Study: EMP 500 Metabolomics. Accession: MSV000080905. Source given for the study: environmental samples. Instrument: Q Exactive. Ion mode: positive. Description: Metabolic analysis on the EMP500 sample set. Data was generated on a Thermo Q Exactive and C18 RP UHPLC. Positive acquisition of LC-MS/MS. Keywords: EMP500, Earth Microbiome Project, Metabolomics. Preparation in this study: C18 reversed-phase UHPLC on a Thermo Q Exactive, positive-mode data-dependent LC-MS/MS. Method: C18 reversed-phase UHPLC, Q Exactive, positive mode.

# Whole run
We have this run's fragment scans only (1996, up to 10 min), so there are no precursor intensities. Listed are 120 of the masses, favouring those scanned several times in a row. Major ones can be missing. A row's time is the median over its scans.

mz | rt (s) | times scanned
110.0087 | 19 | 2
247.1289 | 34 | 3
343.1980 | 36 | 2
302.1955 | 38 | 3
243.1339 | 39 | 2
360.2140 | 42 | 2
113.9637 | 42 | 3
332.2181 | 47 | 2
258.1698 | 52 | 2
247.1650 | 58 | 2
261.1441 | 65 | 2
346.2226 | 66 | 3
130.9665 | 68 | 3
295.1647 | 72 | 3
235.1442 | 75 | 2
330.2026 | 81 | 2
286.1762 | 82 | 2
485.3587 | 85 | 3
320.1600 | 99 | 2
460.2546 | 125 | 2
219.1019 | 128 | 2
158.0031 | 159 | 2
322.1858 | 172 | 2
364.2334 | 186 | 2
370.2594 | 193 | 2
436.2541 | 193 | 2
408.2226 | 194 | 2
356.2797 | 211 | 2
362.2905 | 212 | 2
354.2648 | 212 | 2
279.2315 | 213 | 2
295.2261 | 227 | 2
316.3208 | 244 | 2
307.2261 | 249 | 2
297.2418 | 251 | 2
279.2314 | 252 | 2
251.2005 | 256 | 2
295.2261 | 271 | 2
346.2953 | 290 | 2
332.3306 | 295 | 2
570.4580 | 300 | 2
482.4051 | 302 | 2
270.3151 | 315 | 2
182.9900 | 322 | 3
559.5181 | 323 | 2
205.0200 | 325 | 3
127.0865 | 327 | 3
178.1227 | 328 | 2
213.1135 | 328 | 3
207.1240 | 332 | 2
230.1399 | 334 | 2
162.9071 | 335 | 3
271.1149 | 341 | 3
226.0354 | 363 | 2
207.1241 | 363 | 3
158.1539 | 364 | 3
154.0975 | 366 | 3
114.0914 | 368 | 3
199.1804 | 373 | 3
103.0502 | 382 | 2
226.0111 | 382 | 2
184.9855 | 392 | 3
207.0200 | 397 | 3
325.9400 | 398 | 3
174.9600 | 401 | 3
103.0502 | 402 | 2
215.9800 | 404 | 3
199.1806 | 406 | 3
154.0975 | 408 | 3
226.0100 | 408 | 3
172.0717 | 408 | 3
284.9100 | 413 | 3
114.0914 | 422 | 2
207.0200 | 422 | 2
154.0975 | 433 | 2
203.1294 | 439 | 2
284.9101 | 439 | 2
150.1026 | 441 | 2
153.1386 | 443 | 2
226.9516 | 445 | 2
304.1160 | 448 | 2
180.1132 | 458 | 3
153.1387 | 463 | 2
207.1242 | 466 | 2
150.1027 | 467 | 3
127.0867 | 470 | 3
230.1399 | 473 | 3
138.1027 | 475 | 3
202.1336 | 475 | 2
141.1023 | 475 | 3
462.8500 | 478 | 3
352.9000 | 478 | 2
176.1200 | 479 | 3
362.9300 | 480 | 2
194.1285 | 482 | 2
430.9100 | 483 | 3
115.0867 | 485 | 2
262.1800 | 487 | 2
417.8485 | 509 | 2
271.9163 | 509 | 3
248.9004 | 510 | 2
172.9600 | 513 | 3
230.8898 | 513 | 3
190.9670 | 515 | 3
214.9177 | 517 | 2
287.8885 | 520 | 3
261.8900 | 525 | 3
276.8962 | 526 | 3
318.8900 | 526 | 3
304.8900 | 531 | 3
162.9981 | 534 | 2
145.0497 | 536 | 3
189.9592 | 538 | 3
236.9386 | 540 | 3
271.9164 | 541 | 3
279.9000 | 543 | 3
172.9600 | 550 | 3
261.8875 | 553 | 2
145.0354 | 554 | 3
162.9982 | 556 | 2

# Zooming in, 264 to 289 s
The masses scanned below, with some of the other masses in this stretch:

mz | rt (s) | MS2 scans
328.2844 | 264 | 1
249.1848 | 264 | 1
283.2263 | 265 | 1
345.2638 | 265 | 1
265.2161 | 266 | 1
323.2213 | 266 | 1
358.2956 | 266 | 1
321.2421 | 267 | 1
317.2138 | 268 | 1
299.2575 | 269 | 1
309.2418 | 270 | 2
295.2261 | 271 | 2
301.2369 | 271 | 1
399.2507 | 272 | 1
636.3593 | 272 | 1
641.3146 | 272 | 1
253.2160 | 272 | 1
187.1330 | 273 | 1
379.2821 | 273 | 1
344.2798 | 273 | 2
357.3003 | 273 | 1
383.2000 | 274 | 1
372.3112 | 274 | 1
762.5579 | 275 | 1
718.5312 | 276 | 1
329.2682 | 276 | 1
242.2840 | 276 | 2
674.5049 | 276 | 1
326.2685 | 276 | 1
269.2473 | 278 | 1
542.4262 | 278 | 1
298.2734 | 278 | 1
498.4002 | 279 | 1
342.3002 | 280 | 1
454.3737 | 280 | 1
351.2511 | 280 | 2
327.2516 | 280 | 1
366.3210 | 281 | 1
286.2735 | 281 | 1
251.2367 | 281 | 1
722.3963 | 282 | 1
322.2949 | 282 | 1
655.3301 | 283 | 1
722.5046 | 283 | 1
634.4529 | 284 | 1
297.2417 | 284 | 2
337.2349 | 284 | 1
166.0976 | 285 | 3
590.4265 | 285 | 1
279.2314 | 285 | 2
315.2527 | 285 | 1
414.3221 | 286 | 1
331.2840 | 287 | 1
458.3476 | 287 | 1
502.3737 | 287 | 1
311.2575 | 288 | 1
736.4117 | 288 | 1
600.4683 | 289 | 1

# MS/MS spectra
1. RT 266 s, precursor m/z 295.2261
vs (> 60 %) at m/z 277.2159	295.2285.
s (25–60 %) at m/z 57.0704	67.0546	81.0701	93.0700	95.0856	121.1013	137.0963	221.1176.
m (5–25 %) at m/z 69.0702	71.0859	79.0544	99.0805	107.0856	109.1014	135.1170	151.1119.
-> The ion is C18H31O3+.
Annotated peaks: 295.2285 C18H31O3+ (precursor) | 277.2159 C18H29O2+ (loss of H2O) | 151.1119 C10H15O+ | 137.0963 C9H13O+ | 135.1170 C10H15+ | 121.1013 C9H13+ | 109.1014 C8H13+ | 107.0856 C8H11+ | 99.0805 C6H11O+ | 95.0856 C7H11+ | 93.0700 C7H9+ | 81.0701 C6H9+ | 79.0544 C6H7+ | 71.0859 C5H11+ | 69.0702 C5H9+ | 67.0546 C5H7+ | 57.0704 C4H9+

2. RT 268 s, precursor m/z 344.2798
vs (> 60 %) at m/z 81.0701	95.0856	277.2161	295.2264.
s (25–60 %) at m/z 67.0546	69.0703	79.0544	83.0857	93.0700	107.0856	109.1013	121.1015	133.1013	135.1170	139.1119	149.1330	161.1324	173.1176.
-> The ion is C19H38NO4+. Class: Fatty Acyls.
Annotated peaks: 295.2264 C18H31O3+ | 277.2161 C18H29O2+ | 173.1176 C9H17O3+ | 161.1324 C12H17+ | 149.1330 C11H17+ | 139.1119 C9H15O+ | 135.1170 C10H15+ | 133.1013 C10H13+ | 121.1015 C9H13+ | 109.1013 C8H13+ | 107.0856 C8H11+ | 95.0856 C7H11+ | 93.0700 C7H9+ | 83.0857 C6H11+ | 81.0701 C6H9+ | 79.0544 C6H7+ | 69.0703 C5H9+ | 67.0546 C5H7+

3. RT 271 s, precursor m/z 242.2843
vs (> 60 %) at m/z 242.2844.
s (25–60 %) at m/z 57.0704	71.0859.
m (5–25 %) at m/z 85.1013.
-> The ion is C16H36N+. Class: Organonitrogen compounds.
Annotated peaks: 242.2844 C16H36N+ (precursor) | 85.1013 C6H13+ | 71.0859 C5H11+ | 57.0704 C4H9+

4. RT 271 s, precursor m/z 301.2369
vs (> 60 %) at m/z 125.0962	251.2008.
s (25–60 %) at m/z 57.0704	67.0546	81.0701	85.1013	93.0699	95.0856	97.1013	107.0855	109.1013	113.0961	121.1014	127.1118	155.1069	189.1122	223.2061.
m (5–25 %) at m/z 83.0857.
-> Likely formula C17H32O4 ([M+H]+, ion C17H33O4+).
Annotated peaks: 251.2008 C16H27O2+ | 223.2061 C15H27O+ (loss of C2H6O3) | 189.1122 C9H17O4+ | 155.1069 C9H15O2+ | 127.1118 C8H15O+ | 125.0962 C8H13O+ | 121.1014 C9H13+ | 113.0961 C7H13O+ | 109.1013 C8H13+ | 107.0855 C8H11+ | 97.1013 C7H13+ | 95.0856 C7H11+ | 93.0699 C7H9+ | 85.1013 C6H13+ | 83.0857 C6H11+ | 81.0701 C6H9+ | 67.0546 C5H7+ | 57.0704 C4H9+

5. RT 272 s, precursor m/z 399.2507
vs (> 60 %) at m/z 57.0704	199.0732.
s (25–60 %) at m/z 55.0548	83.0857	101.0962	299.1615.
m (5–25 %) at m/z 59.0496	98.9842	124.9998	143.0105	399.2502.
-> [M+H]+ of C18H39O7P: Tri(butoxyethyl)phosphate, CCCCOCCOP(=O)(OCCOCCCC)OCCOCCCC. Class: Organic phosphoric acids and derivatives.
Annotated peaks: 399.2502 C18H40O7P+ (precursor) | 299.1615 C12H28O6P+ from *OP(=O)(OCCOCCCC)OCCOCCCC | 199.0732 C6H16O5P+ | 143.0105 C2H8O5P+ | 124.9998 C2H6O4P+ | 101.0962 C6H13O+ from *CCOCCCC | 98.9842 H4O4P+ | 83.0857 C6H11+ | 59.0496 C3H7O+ | 57.0704 C4H9+ from *CCCC | 55.0548 C4H7+
Chance of each structure for C18H39O7P [M+H]+: Tri(butoxyethyl)phosphate, CCCCOCCOP(=O)(OCCOCCCC)OCCOCCCC, p=97% | none of these, p=3%

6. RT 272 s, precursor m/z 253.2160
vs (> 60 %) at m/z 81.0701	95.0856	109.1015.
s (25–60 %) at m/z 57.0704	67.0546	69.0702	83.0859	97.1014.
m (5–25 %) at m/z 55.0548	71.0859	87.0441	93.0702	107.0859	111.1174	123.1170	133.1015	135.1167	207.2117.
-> The ion is C16H29O2+. Class: Fatty Acyls.
Annotated peaks: 207.2117 C15H27+ (loss of CH2O2) | 135.1167 C10H15+ | 133.1015 C10H13+ | 123.1170 C9H15+ | 111.1174 C8H15+ | 109.1015 C8H13+ | 107.0859 C8H11+ | 97.1014 C7H13+ | 95.0856 C7H11+ | 93.0702 C7H9+ | 87.0441 C4H7O2+ | 83.0859 C6H11+ | 81.0701 C6H9+ | 71.0859 C5H11+ | 69.0702 C5H9+ | 67.0546 C5H7+ | 57.0704 C4H9+ | 55.0548 C4H7+

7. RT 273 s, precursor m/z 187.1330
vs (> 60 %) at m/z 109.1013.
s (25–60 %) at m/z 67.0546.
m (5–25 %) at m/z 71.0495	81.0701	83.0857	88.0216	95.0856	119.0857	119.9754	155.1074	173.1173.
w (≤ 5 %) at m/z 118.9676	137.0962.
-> Likely formula C10H18O3 ([M+H]+, ion C10H19O3+).
Annotated peaks: 173.1173 C9H17O3+ (loss of CH2) | 155.1074 C9H15O2+ (loss of CH4O) | 137.0962 C9H13O+ | 119.0857 C9H11+ | 109.1013 C8H13+ (loss of C2H6O3) | 95.0856 C7H11+ (loss of C3H8O3) | 83.0857 C6H11+ | 81.0701 C6H9+ | 71.0495 C4H7O+ | 67.0546 C5H7+
Chance of each structure for C10H18O3 [M+H]+: Methyl 9-oxononanoate, COC(=O)CCCCCCCC=O, p=33% | none of these, p=67%

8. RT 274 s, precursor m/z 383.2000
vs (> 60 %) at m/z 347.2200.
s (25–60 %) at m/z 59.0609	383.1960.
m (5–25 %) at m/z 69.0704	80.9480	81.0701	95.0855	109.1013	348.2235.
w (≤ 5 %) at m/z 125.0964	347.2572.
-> Fragments with one fitting formula: 109.1013 C8H13+, 95.0855 C7H11+, 81.0701 C6H9+, 69.0704 C5H9+, 59.0609 C2H7N2+.

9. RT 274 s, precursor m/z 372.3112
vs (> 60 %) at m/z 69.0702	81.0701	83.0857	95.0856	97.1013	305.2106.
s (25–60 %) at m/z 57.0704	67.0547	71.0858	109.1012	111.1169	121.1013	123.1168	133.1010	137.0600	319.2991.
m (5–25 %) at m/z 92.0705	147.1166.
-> The ion is C21H42NO4+. Class: Fatty Acyls.
Annotated peaks: 147.1166 C11H15+ | 137.0600 C8H9O2+ | 133.1010 C10H13+ | 123.1168 C9H15+ | 121.1013 C9H13+ | 111.1169 C8H15+ | 109.1012 C8H13+ | 97.1013 C7H13+ | 95.0856 C7H11+ | 83.0857 C6H11+ | 81.0701 C6H9+ | 71.0858 C5H11+ | 69.0702 C5H9+ | 67.0547 C5H7+ | 57.0704 C4H9+

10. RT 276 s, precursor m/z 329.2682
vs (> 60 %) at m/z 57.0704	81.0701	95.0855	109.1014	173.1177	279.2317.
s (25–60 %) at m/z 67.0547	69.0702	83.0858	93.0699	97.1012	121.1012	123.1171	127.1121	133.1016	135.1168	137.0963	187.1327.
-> Likely formula C19H36O4 ([M+H]+, ion C19H37O4+).
Annotated peaks: 279.2317 C18H31O2+ | 187.1327 C10H19O3+ | 173.1177 C9H17O3+ | 137.0963 C9H13O+ | 135.1168 C10H15+ | 133.1016 C10H13+ | 127.1121 C8H15O+ | 123.1171 C9H15+ | 121.1012 C9H13+ | 109.1014 C8H13+ | 97.1012 C7H13+ | 95.0855 C7H11+ | 93.0699 C7H9+ | 83.0858 C6H11+ | 81.0701 C6H9+ | 69.0702 C5H9+ | 67.0547 C5H7+ | 57.0704 C4H9+

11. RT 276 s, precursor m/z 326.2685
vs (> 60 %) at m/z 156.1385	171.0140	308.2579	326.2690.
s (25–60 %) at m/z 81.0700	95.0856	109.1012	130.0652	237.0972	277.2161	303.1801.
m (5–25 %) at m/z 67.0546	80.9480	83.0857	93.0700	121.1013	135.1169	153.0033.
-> The ion is C19H36NO3+.
Annotated peaks: 326.2690 C19H36NO3+ (precursor) | 308.2579 C19H34NO2+ (loss of H2O) | 277.2161 C18H29O2+ | 156.1385 C9H18NO+ | 135.1169 C10H15+ | 121.1013 C9H13+ | 109.1012 C8H13+ | 95.0856 C7H11+ | 93.0700 C7H9+ | 83.0857 C6H11+ | 81.0700 C6H9+ | 67.0546 C5H7+

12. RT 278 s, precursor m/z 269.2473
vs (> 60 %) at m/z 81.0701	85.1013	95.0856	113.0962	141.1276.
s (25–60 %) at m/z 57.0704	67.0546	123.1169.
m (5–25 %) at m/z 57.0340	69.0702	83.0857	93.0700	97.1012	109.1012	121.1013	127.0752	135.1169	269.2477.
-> The ion is C17H33O2+.
Annotated peaks: 269.2477 C17H33O2+ (precursor) | 141.1276 C9H17O+ | 135.1169 C10H15+ | 127.0752 C7H11O2+ | 123.1169 C9H15+ | 121.1013 C9H13+ | 113.0962 C7H13O+ | 109.1012 C8H13+ | 97.1012 C7H13+ | 95.0856 C7H11+ | 93.0700 C7H9+ | 85.1013 C6H13+ | 83.0857 C6H11+ | 81.0701 C6H9+ | 69.0702 C5H9+ | 67.0546 C5H7+ | 57.0704 C4H9+ | 57.0340 C3H5O+

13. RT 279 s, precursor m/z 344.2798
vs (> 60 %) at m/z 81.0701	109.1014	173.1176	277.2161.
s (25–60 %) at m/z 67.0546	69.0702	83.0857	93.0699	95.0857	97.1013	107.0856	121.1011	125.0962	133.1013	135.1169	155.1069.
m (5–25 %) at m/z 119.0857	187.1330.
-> Likely formula C19H34O4 ([M+NH4]+, ion C19H38NO4+). Class: Fatty Acyls.
Annotated peaks: 277.2161 C18H29O2+ | 187.1330 C10H19O3+ | 173.1176 C9H17O3+ | 155.1069 C9H15O2+ | 135.1169 C10H15+ | 133.1013 C10H13+ | 125.0962 C8H13O+ | 121.1011 C9H13+ | 119.0857 C9H11+ | 109.1014 C8H13+ | 107.0856 C8H11+ | 97.1013 C7H13+ | 95.0857 C7H11+ | 93.0699 C7H9+ | 83.0857 C6H11+ | 81.0701 C6H9+ | 69.0702 C5H9+ | 67.0546 C5H7+

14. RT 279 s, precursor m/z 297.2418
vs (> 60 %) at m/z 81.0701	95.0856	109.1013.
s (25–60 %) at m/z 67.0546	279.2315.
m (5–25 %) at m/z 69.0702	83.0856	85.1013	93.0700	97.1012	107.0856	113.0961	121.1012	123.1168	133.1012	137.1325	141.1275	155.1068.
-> The ion is C18H33O3+.
Annotated peaks: 279.2315 C18H31O2+ (loss of H2O) | 155.1068 C9H15O2+ | 141.1275 C9H17O+ | 137.1325 C10H17+ | 133.1012 C10H13+ | 123.1168 C9H15+ | 121.1012 C9H13+ | 113.0961 C7H13O+ | 109.1013 C8H13+ | 107.0856 C8H11+ | 97.1012 C7H13+ | 95.0856 C7H11+ | 93.0700 C7H9+ | 85.1013 C6H13+ | 83.0856 C6H11+ | 81.0701 C6H9+ | 69.0702 C5H9+ | 67.0546 C5H7+

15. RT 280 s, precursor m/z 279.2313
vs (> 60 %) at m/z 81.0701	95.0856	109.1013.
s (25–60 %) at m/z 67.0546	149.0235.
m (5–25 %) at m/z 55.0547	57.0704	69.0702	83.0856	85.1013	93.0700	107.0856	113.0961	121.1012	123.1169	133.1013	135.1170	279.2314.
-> The ion is C18H31O2+. Class: Fatty Acyls.
Annotated peaks: 279.2314 C18H31O2+ (precursor) | 135.1170 C10H15+ | 133.1013 C10H13+ | 123.1169 C9H15+ | 121.1012 C9H13+ | 113.0961 C7H13O+ | 109.1013 C8H13+ | 107.0856 C8H11+ | 95.0856 C7H11+ | 93.0700 C7H9+ | 85.1013 C6H13+ | 83.0856 C6H11+ | 81.0701 C6H9+ | 69.0702 C5H9+ | 67.0546 C5H7+ | 57.0704 C4H9+ | 55.0547 C4H7+

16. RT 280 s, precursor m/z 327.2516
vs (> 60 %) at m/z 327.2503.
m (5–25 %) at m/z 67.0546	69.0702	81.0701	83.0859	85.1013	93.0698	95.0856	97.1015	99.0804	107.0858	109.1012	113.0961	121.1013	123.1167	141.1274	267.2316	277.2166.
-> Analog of FA 18:2;O; mass difference +30.0106, +CH2O. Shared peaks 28, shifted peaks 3. So [M+H]+ of C19H34O4. Treat the relationship as a lead only.
Annotated peaks: 327.2503 C19H35O4+ (precursor) | 141.1274 C9H17O+ | 123.1167 C9H15+ | 121.1013 C9H13+ | 113.0961 C7H13O+ | 109.1012 C8H13+ | 107.0858 C8H11+ | 99.0804 C6H11O+ | 97.1015 C7H13+ | 95.0856 C7H11+ | 93.0698 C7H9+ | 85.1013 C6H13+ | 83.0859 C6H11+ | 81.0701 C6H9+ | 69.0702 C5H9+ | 67.0546 C5H7+

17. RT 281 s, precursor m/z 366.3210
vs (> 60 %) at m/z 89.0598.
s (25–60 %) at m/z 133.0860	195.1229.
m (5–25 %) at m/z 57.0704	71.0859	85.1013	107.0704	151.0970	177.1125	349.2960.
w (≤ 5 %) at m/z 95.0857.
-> Likely formula C19H40O5 ([M+NH4]+, ion C19H44NO5+). Class: Organooxygen compounds.
Annotated peaks: 349.2960 C19H41O5+ (loss of NH3) | 195.1229 C8H19O5+ | 151.0970 C6H15O4+ | 107.0704 C4H11O3+ | 95.0857 C7H11+ | 85.1013 C6H13+ | 71.0859 C5H11+ | 57.0704 C4H9+
Chance of each structure for C19H40O5 [M+NH4]+: 2-[2-[2-(2-undecoxyethoxy)ethoxy]ethoxy]ethanol, CCCCCCCCCCCOCCOCCOCCOCCO, p=50% | 2-[2-[2-[2-(9-methyldecoxy)ethoxy]ethoxy]ethoxy]ethanol, CC(C)CCCCCCCCOCCOCCOCCOCCO, p=4% | none of these, p=46%

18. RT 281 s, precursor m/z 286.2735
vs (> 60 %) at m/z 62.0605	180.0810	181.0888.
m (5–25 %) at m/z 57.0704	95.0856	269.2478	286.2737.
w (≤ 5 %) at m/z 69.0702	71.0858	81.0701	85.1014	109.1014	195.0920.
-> NAE 15:0, C17H35NO2, [M+H]+; N-acylethanolamine by its class-specific fragments.
Annotated peaks: 286.2737 C17H36NO2+ (precursor) | 269.2478 C17H33O2+ (loss of NH3) | 109.1014 C8H13+ | 95.0856 C7H11+ | 85.1014 C6H13+ | 81.0701 C6H9+ | 71.0858 C5H11+ | 69.0702 C5H9+ | 62.0605 C2H8NO+ | 57.0704 C4H9+

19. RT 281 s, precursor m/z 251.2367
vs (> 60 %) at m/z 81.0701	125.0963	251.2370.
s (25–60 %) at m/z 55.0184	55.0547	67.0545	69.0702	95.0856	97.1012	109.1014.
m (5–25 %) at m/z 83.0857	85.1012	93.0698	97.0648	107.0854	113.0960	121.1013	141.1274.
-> The ion is C17H31O+.
Annotated peaks: 251.2370 C17H31O+ (precursor) | 141.1274 C9H17O+ | 125.0963 C8H13O+ | 121.1013 C9H13+ | 113.0960 C7H13O+ | 109.1014 C8H13+ | 107.0854 C8H11+ | 97.1012 C7H13+ | 97.0648 C6H9O+ | 95.0856 C7H11+ | 93.0698 C7H9+ | 85.1012 C6H13+ | 83.0857 C6H11+ | 81.0701 C6H9+ | 69.0702 C5H9+ | 67.0545 C5H7+ | 55.0547 C4H7+ | 55.0184 C3H3O+

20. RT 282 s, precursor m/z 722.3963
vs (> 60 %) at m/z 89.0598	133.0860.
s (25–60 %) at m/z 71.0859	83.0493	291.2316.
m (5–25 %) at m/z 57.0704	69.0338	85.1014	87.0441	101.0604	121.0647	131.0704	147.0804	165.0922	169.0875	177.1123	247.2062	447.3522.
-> Likely formula C34H56O15 ([M+NH4]+, ion C34H60NO15+). Class: Carboxylic acids and derivatives. This scan alone may not settle the call.
Annotated peaks: 291.2316 C19H31O2+ | 247.2062 C17H27O+ | 177.1123 C8H17O4+ | 165.0922 C10H13O2+ | 147.0804 C10H11O+ | 133.0860 C6H13O3+ | 131.0704 C6H11O3+ | 121.0647 C8H9O+ | 101.0604 C5H9O2+ | 89.0598 C4H9O2+ | 87.0441 C4H7O2+ | 85.1014 C6H13+ | 83.0493 C5H7O+ | 71.0859 C5H11+ | 69.0338 C4H5O+ | 57.0704 C4H9+

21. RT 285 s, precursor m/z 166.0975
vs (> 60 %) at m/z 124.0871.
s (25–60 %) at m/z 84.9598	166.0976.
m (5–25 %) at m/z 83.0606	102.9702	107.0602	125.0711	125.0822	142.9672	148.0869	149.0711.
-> Likely formula C8H11N3O ([M+H]+, ion C8H12N3O+).
Annotated peaks: 166.0976 C8H12N3O+ (precursor) | 149.0711 C8H9N2O+ (loss of NH3) | 148.0869 C8H10N3+ (loss of H2O) | 125.0711 C6H9N2O+ (loss of C2H3N) | 124.0871 C6H10N3+ (loss of C2H2O) | 107.0602 C6H7N2+ (loss of C2H5NO) | 83.0606 C4H7N2+ (loss of C4H5NO)
Chance of each structure for C8H11N3O [M+H]+: N-(2,4-diaminophenyl)acetamide, CC(=O)Nc1ccc(N)cc1N, p=8% | CC(=O)Nc1cnc(C)nc1C (in silico), p=5% | N-(2,5-dimethylpyrimidin-4-yl)acetamide, CC(=O)Nc1nc(C)ncc1C (in silico), p=3% | none of these, p=84%

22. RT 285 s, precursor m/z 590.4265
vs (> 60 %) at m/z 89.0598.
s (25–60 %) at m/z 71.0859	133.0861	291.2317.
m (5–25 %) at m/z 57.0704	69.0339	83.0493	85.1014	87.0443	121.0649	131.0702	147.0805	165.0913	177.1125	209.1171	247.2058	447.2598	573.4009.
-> Tentatively CCCCCCCCCc1ccc(OCCOCCOCCOCCOCCOCCOCCOCCO)cc1 or a related isomer (C31H56O9, [M+NH4]+). Class: Phenol ethers.
Annotated peaks: 573.4009 C31H57O9+ (loss of NH3) | 447.2598 C22H39O9+ | 291.2317 C19H31O2+ | 247.2058 C17H27O+ | 209.1171 C12H17O3+ | 165.0913 C10H13O2+ | 147.0805 C10H11O+ | 131.0702 C6H11O3+ | 121.0649 C8H9O+ | 87.0443 C4H7O2+ | 85.1014 C6H13+ | 83.0493 C5H7O+ | 71.0859 C5H11+ | 69.0339 C4H5O+ | 57.0704 C4H9+
Chance of each structure for C31H56O9 [M+NH4]+: CCCCCCCCCc1ccc(OCCOCCOCCOCCOCCOCCOCCOCCO)cc1, p=30% | CCCCCCC(C)(C)c1ccc(OCCOCCOCCOCCOCCOCCOCCOCCO)cc1, p=20% | none of these, p=50%

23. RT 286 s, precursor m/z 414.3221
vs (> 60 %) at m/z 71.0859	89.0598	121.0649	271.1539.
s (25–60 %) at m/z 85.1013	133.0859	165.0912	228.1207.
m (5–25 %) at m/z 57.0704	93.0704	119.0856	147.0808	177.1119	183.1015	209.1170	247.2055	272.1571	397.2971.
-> Tentatively nonoxynol 4, CCCCCCCCCc1ccc(OCCOCCOCCOCCO)cc1 or a related isomer (C23H40O5, [M+NH4]+).
Annotated peaks: 397.2971 C23H41O5+ (loss of NH3) | 271.1539 C14H23O5+ | 209.1170 C12H17O3+ | 183.1015 C10H15O3+ | 165.0912 C10H13O2+ | 147.0808 C10H11O+ | 121.0649 C8H9O+ | 119.0856 C9H11+ | 93.0704 C7H9+ | 85.1013 C6H13+ | 71.0859 C5H11+ | 57.0704 C4H9+

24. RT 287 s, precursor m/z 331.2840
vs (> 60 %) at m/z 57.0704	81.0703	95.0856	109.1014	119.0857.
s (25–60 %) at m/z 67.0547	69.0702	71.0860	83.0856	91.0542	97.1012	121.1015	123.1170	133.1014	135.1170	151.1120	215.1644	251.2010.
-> Likely formula C19H38O4 ([M+H]+, ion C19H39O4+).
Annotated peaks: 251.2010 C16H27O2+ | 215.1644 C12H23O3+ | 151.1120 C10H15O+ | 135.1170 C10H15+ | 133.1014 C10H13+ | 123.1170 C9H15+ | 121.1015 C9H13+ | 119.0857 C9H11+ | 109.1014 C8H13+ | 97.1012 C7H13+ | 95.0856 C7H11+ | 91.0542 C7H7+ | 83.0856 C6H11+ | 81.0703 C6H9+ | 71.0860 C5H11+ | 69.0702 C5H9+ | 67.0547 C5H7+ | 57.0704 C4H9+
Chance of each structure for C19H38O4 [M+H]+: methyl 9,10-dihydroxyoctadecanoate, CCCCCCCCC(O)C(O)CCCCCCCC(=O)OC, p=8% | 10,11-dihydroxynonadecanoic acid, CCCCCCCCC(O)C(O)CCCCCCCCC(=O)O, p=3% | none of these, p=89%

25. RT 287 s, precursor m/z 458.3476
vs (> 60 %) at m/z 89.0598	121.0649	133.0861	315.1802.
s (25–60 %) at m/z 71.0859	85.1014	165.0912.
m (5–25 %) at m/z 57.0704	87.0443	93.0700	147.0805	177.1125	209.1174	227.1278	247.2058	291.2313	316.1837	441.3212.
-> Likely formula C25H44O6 ([M+NH4]+, ion C25H48NO6+). Class: Benzene and substituted derivatives.
Annotated peaks: 441.3212 C25H45O6+ (loss of NH3) | 315.1802 C16H27O6+ | 247.2058 C17H27O+ | 227.1278 C12H19O4+ | 209.1174 C12H17O3+ | 165.0912 C10H13O2+ | 147.0805 C10H11O+ | 121.0649 C8H9O+ | 93.0700 C7H9+ | 87.0443 C4H7O2+ | 85.1014 C6H13+ | 71.0859 C5H11+ | 57.0704 C4H9+
Chance of each structure for C25H44O6 [M+NH4]+: CCCCCCC(C)(C)c1ccc(OCCOCCOCCOCCOCCO)cc1, p=28% | CCCCCCCCCc1ccc(OCCOCCOCCOCCOCCO)cc1, p=14% | none of these, p=58%

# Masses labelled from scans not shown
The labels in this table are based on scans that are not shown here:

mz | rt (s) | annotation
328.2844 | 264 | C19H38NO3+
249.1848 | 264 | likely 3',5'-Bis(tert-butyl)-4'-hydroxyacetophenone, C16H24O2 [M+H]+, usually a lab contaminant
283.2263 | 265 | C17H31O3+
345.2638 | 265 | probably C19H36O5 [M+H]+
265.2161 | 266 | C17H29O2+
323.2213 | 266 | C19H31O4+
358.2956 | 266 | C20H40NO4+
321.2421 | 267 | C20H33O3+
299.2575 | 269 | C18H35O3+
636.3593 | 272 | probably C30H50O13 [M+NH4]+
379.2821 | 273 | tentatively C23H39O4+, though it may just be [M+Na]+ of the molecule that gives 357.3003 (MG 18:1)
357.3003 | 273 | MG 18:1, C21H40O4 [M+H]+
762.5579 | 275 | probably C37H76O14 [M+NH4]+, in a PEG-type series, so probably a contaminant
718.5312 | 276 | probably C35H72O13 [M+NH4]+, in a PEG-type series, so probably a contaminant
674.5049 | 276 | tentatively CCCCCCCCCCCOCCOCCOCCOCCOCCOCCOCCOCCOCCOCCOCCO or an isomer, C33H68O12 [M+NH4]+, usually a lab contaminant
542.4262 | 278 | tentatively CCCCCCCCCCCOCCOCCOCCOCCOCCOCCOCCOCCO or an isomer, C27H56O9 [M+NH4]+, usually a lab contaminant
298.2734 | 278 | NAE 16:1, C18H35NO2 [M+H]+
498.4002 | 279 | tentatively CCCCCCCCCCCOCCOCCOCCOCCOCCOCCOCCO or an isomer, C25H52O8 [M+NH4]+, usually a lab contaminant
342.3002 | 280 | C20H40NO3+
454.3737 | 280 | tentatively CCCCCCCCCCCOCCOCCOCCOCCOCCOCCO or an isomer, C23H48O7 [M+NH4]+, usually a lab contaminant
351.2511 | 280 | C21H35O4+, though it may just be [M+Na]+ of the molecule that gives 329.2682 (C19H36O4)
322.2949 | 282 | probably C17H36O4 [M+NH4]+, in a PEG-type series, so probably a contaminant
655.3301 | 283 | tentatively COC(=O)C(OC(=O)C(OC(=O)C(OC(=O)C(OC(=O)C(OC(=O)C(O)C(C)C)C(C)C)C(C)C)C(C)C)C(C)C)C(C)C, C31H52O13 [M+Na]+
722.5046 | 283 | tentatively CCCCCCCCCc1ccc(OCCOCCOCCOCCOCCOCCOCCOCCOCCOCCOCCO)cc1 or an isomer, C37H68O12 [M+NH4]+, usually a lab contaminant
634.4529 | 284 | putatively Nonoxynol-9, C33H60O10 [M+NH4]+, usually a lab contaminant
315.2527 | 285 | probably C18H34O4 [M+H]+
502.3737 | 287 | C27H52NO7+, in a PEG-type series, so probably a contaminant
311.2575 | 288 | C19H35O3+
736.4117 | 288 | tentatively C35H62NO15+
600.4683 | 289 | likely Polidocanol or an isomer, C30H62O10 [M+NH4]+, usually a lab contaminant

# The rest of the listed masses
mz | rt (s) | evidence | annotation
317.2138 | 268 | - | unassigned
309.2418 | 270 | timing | probably [M+H-H2O]+ of the molecule that gives 344.2798 (C19H34O4)
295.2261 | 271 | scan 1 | C18H31O3+
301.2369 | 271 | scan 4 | probably C17H32O4 [M+H]+
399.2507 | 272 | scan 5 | Tri(butoxyethyl)phosphate, C18H39O7P [M+H]+, usually a lab contaminant
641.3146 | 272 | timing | probably [M+Na]+ of the molecule that gives 636.3593 (C30H50O13)
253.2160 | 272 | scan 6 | C16H29O2+
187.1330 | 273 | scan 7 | probably C10H18O3 [M+H]+
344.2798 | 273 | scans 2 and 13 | probably C19H34O4 [M+NH4]+
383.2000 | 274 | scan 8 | unassigned
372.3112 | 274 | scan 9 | C21H42NO4+
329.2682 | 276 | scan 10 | probably C19H36O4 [M+H]+
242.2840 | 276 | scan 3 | C16H36N+
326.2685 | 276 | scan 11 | C19H36NO3+, in a PEG-type series, so probably a contaminant
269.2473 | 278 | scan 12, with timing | probably [M+H-NH3]+ of the molecule that gives 286.2735 (NAE 15:0)
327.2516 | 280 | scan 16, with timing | probably C19H34O4 [M+H]+, though it may just be [M+Na]+ of the molecule that gives 322.2949 (C17H36O4)
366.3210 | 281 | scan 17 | probably C19H40O5 [M+NH4]+, in a PEG-type series, so probably a contaminant
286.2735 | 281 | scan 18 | NAE 15:0, C17H35NO2 [M+H]+
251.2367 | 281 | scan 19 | C17H31O+
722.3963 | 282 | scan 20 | probably C34H56O15 [M+NH4]+
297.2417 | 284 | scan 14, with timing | probably [M+H-H2O]+ of the molecule that gives 315.2527 (C18H34O4)
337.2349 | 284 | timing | probably [M+Na]+ of the molecule that gives 315.2527 (C18H34O4)
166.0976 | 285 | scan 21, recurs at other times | probably C8H11N3O [M+H]+ (perhaps background, or a peak's tail)
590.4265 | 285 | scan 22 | tentatively CCCCCCCCCc1ccc(OCCOCCOCCOCCOCCOCCOCCOCCO)cc1 or an isomer, C31H56O9 [M+NH4]+, usually a lab contaminant
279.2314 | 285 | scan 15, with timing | probably [M+H-2H2O]+ of the molecule that gives 315.2527 (C18H34O4)
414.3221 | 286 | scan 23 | tentatively nonoxynol 4 or an isomer, C23H40O5 [M+NH4]+, usually a lab contaminant
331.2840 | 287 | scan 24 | probably C19H38O4 [M+H]+
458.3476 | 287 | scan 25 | probably C25H44O6 [M+NH4]+, in a PEG-type series, so probably a contaminant

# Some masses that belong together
- At 272 s, 2 masses probably come from one molecule, C30H50O13: 636.3593 [M+NH4]+ and 641.3146 [M+Na]+.
- At 273 s, 2 masses probably come from one molecule, C19H34O4: 344.2798 [M+NH4]+ and 309.2418 [M+H-H2O]+.
- At 281 s, 2 masses probably come from one molecule, NAE 15:0 (C17H35NO2): 286.2735 [M+H]+ and 269.2473 [M+H-NH3]+.
- At 285 s, 4 masses probably come from one molecule, C18H34O4: 315.2527 [M+H]+, 337.2349 [M+Na]+, 297.2417 [M+H-H2O]+ and 279.2314 [M+H-2H2O]+.